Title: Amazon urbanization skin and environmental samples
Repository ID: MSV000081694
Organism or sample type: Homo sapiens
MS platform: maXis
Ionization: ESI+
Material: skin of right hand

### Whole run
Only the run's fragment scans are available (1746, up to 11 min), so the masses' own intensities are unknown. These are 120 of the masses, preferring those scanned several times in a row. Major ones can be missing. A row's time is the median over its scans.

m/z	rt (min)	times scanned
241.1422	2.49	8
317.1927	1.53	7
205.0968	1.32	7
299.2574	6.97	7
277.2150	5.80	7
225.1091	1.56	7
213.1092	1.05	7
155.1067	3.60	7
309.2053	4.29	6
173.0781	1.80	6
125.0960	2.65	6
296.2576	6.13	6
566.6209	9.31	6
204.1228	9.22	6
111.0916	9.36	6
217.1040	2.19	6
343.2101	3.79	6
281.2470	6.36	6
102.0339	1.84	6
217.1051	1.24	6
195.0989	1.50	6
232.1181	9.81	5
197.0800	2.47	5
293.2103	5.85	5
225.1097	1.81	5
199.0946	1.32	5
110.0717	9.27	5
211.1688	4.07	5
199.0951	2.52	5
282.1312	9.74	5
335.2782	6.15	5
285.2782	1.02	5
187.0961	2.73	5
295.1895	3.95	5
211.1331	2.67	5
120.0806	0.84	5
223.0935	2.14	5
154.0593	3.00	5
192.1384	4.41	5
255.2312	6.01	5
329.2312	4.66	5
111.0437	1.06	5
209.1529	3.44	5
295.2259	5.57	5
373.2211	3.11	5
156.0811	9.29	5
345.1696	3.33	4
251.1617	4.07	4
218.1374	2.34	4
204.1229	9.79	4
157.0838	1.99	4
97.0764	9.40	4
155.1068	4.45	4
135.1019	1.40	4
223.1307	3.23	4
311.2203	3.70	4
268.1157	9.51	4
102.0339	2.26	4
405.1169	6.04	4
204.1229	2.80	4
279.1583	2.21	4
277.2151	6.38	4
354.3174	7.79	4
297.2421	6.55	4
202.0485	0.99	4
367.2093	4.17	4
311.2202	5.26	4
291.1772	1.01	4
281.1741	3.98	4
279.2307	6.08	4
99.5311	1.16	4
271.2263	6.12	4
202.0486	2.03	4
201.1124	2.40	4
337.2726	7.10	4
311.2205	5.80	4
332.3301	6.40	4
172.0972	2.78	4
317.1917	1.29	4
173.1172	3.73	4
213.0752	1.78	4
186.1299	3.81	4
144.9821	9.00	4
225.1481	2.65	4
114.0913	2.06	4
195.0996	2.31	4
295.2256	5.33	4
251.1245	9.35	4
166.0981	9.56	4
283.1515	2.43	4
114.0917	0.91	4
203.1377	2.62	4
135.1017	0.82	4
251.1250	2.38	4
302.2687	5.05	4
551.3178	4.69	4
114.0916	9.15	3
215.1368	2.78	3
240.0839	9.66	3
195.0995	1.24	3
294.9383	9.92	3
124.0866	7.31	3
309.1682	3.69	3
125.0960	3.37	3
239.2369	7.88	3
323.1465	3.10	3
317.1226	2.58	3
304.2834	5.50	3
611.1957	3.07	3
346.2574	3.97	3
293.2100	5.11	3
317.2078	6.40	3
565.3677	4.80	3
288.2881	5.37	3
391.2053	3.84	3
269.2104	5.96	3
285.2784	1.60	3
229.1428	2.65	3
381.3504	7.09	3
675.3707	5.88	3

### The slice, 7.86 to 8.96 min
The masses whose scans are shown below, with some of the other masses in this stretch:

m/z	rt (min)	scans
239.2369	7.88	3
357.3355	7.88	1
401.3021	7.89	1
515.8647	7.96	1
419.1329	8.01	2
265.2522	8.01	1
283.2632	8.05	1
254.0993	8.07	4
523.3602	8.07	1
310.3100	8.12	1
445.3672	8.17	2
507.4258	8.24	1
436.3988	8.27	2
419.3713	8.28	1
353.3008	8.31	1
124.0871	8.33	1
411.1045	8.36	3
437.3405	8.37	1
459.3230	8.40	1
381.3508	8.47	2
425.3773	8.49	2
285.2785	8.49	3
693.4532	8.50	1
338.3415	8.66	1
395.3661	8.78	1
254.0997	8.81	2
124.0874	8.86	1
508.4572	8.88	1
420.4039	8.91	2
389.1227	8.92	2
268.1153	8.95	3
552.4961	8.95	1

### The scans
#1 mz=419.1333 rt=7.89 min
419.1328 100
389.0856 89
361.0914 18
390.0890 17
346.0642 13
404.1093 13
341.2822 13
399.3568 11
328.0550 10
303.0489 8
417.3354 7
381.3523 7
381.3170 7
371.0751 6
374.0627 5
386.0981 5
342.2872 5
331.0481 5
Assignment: Formula: undetermined. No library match.

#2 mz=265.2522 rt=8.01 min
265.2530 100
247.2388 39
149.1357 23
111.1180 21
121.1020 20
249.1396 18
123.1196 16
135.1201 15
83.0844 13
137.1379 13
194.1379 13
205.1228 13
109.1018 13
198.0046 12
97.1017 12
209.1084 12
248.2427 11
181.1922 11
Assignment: Ion formula C18H33O+; adduct and structure open.

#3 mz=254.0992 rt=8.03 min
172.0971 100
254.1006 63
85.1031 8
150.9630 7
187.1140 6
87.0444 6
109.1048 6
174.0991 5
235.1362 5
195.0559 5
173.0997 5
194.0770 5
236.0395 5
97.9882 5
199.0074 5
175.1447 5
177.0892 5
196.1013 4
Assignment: Best ion formula, uncertain: C10H17NNaO5+. Confidence 0.57.
Candidates for C10H17NO5 [M+Na]+, with the chance of each: 0.38 2-[acetyl(2-acetyloxyethyl)amino]ethyl acetate, CC(=O)OCCN(CCOC(C)=O)C(C)=O | 0.62 not listed
Peak formulas, by exact mass: 87.0444 C4H7O2+ | 97.9882 C3NO3+ | 172.0971 C8H14NO3+ (loss of C2H3NaO2) | 177.0892 C9H14NaO2+ (loss of CH3NO3) | 254.1006 C10H17NNaO5+ precursor

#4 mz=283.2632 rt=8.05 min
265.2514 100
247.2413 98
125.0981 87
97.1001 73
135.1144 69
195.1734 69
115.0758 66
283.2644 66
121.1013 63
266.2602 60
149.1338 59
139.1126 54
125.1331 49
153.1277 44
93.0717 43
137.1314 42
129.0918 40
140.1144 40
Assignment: Ion C18H35O2+, likely [M+H]+ of C18H34O2; structure open. Confidence 0.76. Likely class: Fatty Acyls.
Peak formulas, by exact mass: 97.1001 C7H13+ | 115.0758 C6H11O2+ | 121.1013 C9H13+ | 125.1331 C9H17+ | 129.0918 C7H13O2+ | 137.1314 C10H17+ | 139.1126 C9H15O+ | 153.1277 C10H17O+ | 195.1734 C13H23O+ (loss of C5H12O) | 247.2413 C18H31+ (loss of 2 H2O) | 265.2514 C18H33O+ (loss of H2O) | 283.2644 C18H35O2+ precursor

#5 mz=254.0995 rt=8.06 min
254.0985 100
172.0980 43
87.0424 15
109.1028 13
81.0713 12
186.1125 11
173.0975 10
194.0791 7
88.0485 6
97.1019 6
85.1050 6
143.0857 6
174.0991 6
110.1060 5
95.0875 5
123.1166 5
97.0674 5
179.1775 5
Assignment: Best ion formula, uncertain: C10H17NNaO5+.

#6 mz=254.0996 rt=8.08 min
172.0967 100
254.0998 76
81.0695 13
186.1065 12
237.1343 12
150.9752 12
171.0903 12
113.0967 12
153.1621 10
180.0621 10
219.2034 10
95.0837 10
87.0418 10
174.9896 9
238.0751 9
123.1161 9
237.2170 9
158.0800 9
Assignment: By mass alone: 113.0967 C7H13O+, 81.0695 C6H9+. Formula: undetermined. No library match.

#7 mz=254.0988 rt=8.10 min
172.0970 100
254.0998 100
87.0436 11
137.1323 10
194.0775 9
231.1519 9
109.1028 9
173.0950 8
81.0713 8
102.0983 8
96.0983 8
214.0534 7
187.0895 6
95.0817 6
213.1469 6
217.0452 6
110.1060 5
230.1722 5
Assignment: By mass alone: 87.0436 C4H7O2+. Formula: undetermined. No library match.

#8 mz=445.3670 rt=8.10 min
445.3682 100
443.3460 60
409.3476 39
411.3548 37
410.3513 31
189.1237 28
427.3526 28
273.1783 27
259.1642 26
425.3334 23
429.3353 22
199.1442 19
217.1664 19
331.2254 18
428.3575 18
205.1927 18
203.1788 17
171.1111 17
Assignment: Best ion formula, uncertain: C29H49O3+. Some main peaks are unassigned, so the spectrum may be mixed.

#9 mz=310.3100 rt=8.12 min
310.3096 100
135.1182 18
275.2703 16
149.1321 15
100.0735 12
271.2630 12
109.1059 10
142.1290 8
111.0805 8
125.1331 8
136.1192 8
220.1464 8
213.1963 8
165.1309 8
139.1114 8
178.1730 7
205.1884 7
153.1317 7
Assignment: Best ion formula, uncertain: C20H40NO+.

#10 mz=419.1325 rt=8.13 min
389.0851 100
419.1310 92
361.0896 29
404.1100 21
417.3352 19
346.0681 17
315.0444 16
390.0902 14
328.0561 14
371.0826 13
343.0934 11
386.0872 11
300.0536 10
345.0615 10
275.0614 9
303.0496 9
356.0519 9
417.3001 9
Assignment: Ion C21H23O9+, likely [M+H]+ of C21H22O9; structure open. Confidence 0.84.
Peak formulas, by exact mass: 303.0496 C15H11O7+ | 328.0561 C17H12O7+• | 345.0615 C17H13O8+ (loss of C4H10O) | 346.0681 C17H14O8+• | 361.0896 C18H17O8+ (loss of C3H6O) | 389.0851 C19H17O9+ (loss of C2H6) | 404.1100 C20H20O9+• | 419.1310 C21H23O9+ precursor

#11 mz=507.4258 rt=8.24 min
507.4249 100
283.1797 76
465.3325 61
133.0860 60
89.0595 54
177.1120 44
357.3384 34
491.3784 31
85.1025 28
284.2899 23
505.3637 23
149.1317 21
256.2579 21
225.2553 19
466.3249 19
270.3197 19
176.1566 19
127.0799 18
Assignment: Best ion formula, uncertain: C28H59O7+. Some main peaks are unassigned, so the spectrum may be mixed.

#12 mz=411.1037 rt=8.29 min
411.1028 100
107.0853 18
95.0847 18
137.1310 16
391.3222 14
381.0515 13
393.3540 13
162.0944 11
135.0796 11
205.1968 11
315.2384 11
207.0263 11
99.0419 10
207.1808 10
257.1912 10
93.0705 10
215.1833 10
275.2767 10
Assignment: Best ion formula, uncertain: C20H20NaO8+. This scan alone may not settle the call.

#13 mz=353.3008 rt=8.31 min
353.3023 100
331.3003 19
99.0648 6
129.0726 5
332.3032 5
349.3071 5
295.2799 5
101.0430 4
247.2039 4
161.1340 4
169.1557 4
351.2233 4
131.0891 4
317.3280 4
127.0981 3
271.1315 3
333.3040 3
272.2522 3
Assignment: Formula: undetermined. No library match.

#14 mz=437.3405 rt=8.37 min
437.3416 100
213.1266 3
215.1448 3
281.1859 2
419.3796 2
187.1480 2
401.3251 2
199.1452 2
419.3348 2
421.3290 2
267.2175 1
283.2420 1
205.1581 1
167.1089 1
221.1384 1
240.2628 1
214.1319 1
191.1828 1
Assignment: Best ion formula, uncertain: C30H45O2+.

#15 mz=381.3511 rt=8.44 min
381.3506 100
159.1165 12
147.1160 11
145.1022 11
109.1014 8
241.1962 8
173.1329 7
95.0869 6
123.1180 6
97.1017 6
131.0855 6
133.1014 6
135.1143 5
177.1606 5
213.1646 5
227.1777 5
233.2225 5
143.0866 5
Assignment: Ion formula C28H45+; adduct and structure open. Confidence 0.97.
Peak formulas, by exact mass: 97.1017 C7H13+ | 109.1014 C8H13+ | 131.0855 C10H11+ | 133.1014 C10H13+ | 143.0866 C11H11+ | 145.1022 C11H13+ | 147.1160 C11H15+ | 159.1165 C12H15+ | 173.1329 C13H17+ | 213.1646 C16H21+ | 241.1962 C18H25+ | 381.3506 C28H45+ precursor

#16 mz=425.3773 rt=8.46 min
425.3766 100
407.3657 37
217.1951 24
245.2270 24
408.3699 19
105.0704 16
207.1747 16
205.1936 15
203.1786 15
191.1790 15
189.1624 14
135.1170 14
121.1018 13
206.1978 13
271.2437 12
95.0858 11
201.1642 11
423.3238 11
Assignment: Ion formula C30H49O+; adduct and structure open. Confidence 1.00.
Peak formulas, by exact mass: 95.0858 C7H11+ | 105.0704 C8H9+ | 121.1018 C9H13+ | 135.1170 C10H15+ | 189.1624 C14H21+ | 191.1790 C14H23+ | 201.1642 C15H21+ | 203.1786 C15H23+ | 205.1936 C15H25+ | 207.1747 C14H23O+ | 217.1951 C16H25+ | 245.2270 C18H29+ | 271.2437 C20H31+ | 407.3657 C30H47+ (loss of H2O) | 425.3766 C30H49O+ precursor

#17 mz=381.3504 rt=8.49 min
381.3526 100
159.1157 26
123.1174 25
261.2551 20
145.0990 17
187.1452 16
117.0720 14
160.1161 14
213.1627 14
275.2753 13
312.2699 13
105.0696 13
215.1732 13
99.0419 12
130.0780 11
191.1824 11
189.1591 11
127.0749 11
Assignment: Ion formula C28H45+; adduct and structure open. This scan alone may not settle the call.

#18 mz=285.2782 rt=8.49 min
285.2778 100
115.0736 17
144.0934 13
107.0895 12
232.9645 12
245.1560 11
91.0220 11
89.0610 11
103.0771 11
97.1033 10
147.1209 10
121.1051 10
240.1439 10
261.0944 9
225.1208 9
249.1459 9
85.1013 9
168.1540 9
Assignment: Best ion formula, uncertain: C18H37O2+.

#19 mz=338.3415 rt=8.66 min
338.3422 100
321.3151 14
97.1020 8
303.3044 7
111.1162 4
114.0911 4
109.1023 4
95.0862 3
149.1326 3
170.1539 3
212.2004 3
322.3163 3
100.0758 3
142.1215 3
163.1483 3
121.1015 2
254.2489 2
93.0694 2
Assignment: Ion C22H44NO+, likely [M+H]+ of C22H43NO; structure open. Confidence 0.96.
Peak formulas, by exact mass: 93.0694 C7H9+ | 95.0862 C7H11+ | 97.1020 C7H13+ | 100.0758 C5H10NO+ | 109.1023 C8H13+ | 111.1162 C8H15+ | 114.0911 C6H12NO+ | 121.1015 C9H13+ | 142.1215 C8H16NO+ | 149.1326 C11H17+ | 163.1483 C12H19+ | 170.1539 C10H20NO+ | 212.2004 C13H26NO+ | 254.2489 C16H32NO+ (loss of C6H12) | 303.3044 C22H39+ (loss of H2O + NH3) | 321.3151 C22H41O+ (loss of NH3) | 338.3422 C22H44NO+ precursor

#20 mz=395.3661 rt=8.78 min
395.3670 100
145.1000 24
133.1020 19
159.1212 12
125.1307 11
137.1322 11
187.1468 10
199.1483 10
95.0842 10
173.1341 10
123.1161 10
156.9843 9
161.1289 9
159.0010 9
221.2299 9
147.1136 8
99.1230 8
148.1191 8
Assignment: Best ion formula, uncertain: C29H47+.

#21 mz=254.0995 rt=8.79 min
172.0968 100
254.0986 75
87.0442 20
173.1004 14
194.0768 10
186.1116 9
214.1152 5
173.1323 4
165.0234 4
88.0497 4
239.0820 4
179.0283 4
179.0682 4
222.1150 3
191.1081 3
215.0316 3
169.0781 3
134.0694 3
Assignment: Ion C10H17NNaO5+, likely [M+Na]+ of C10H17NO5; structure open. This scan alone may not settle the call. Confidence 0.77.
Candidates for C10H17NO5 [M+Na]+, with the chance of each: 0.33 2-[acetyl(2-acetyloxyethyl)amino]ethyl acetate, CC(=O)OCCN(CCOC(C)=O)C(C)=O | 0.67 not listed
Peak formulas, by exact mass: 87.0442 C4H7O2+ | 172.0968 C8H14NO3+ (loss of C2H3NaO2) | 186.1116 C9H16NO3+ (loss of CHNaO2) | 254.0986 C10H17NNaO5+ precursor

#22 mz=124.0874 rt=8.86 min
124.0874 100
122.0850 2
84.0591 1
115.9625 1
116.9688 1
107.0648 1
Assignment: Best ion formula, uncertain: C6H10N3+. The call may need more than this one scan.

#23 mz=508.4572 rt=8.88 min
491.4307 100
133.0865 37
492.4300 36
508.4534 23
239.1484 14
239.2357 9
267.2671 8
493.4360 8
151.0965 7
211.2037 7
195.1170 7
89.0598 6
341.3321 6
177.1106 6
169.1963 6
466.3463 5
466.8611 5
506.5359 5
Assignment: Ion C28H62NO6+, likely [M+NH4]+ of C28H58O6; structure open. Confidence 0.93. Likely class: Organooxygen compounds.
Candidates for C28H58O6 [M+NH4]+, with the chance of each: 0.44 2-[2-[2-[2-(2-octadecoxyethoxy)ethoxy]ethoxy]ethoxy]ethanol, CCCCCCCCCCCCCCCCCCOCCOCCOCCOCCOCCO | 0.56 not listed
Peak formulas, by exact mass: 151.0965 C6H15O4+ | 239.1484 C10H23O6+ | 239.2357 C16H31O+ | 267.2671 C18H35O+ | 491.4307 C28H59O6+ (loss of NH3) | 508.4534 C28H62NO6+ precursor

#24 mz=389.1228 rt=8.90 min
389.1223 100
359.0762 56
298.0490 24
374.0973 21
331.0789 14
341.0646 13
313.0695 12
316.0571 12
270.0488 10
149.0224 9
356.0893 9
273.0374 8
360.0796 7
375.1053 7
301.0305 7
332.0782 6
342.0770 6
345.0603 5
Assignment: Ion C20H21O8+, likely [M+H]+ of C20H20O8; structure open. Confidence 0.98.
Peak formulas, by exact mass: 149.0224 C8H5O3+ | 273.0374 C14H9O6+ | 298.0490 C16H10O6+• | 313.0695 C17H13O6+ (loss of C3H8O2) | 316.0571 C16H12O7+• | 331.0789 C17H15O7+ (loss of C3H6O) | 341.0646 C18H13O7+ | 345.0603 C17H13O8+ (loss of C3H8) | 356.0893 C19H16O7+• | 359.0762 C18H15O8+ (loss of C2H6) | 374.0973 C19H18O8+• | 375.1053 C19H19O8+ (loss of CH2) | 389.1223 C20H21O8+ precursor

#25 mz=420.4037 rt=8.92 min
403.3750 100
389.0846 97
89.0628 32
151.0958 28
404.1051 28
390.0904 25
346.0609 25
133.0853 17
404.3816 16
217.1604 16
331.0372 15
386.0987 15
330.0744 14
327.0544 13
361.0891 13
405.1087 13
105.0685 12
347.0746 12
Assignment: Ion C24H54NO4+, likely [M+NH4]+ of C24H50O4; structure open.

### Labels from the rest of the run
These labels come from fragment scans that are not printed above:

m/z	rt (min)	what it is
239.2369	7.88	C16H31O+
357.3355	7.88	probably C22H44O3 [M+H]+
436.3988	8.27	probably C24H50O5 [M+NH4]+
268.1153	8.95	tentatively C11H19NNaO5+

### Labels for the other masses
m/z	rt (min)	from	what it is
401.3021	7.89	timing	probably [M+2Na-H]+ of the molecule that gives 357.3355 (C22H44O3)
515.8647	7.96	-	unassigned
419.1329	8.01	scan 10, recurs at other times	probably C21H22O9 [M+H]+ (perhaps background, or a peak's tail)
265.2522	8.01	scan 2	probably C18H33O+
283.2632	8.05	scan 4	probably C18H34O2 [M+H]+
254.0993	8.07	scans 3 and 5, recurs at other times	tentatively C10H17NNaO5+ (perhaps background, or a peak's tail)
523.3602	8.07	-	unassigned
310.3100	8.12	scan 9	tentatively C20H40NO+
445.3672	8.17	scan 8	tentatively C29H49O3+ (the spectrum may be mixed)
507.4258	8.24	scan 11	tentatively C28H59O7+ (the spectrum may be mixed)
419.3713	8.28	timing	probably [M+H]+ of the molecule that gives 436.3988 (C24H50O5)
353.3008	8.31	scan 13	unassigned
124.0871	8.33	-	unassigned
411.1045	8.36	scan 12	tentatively C20H20NaO8+
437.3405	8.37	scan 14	tentatively C30H45O2+
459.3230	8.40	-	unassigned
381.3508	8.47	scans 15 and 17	C28H45+
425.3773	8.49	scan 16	C30H49O+
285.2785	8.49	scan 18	tentatively C18H37O2+
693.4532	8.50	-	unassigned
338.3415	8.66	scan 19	probably C22H43NO [M+H]+
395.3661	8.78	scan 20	tentatively C29H47+
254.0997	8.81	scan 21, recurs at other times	probably C10H17NO5 [M+Na]+ (perhaps background, or a peak's tail)
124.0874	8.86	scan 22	tentatively C6H10N3+
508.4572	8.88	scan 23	probably C28H58O6 [M+NH4]+
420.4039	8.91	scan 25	probably C24H50O4 [M+NH4]+
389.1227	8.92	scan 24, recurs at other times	probably C20H20O8 [M+H]+ (perhaps background, or a peak's tail)
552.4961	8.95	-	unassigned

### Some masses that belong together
- At 7.88 min, 2 masses probably come from one molecule, C22H44O3: 357.3355 [M+H]+ and 401.3021 [M+2Na-H]+.
- At 8.27 min, 2 masses probably come from one molecule, C24H50O5: 436.3988 [M+NH4]+ and 419.3713 [M+H]+.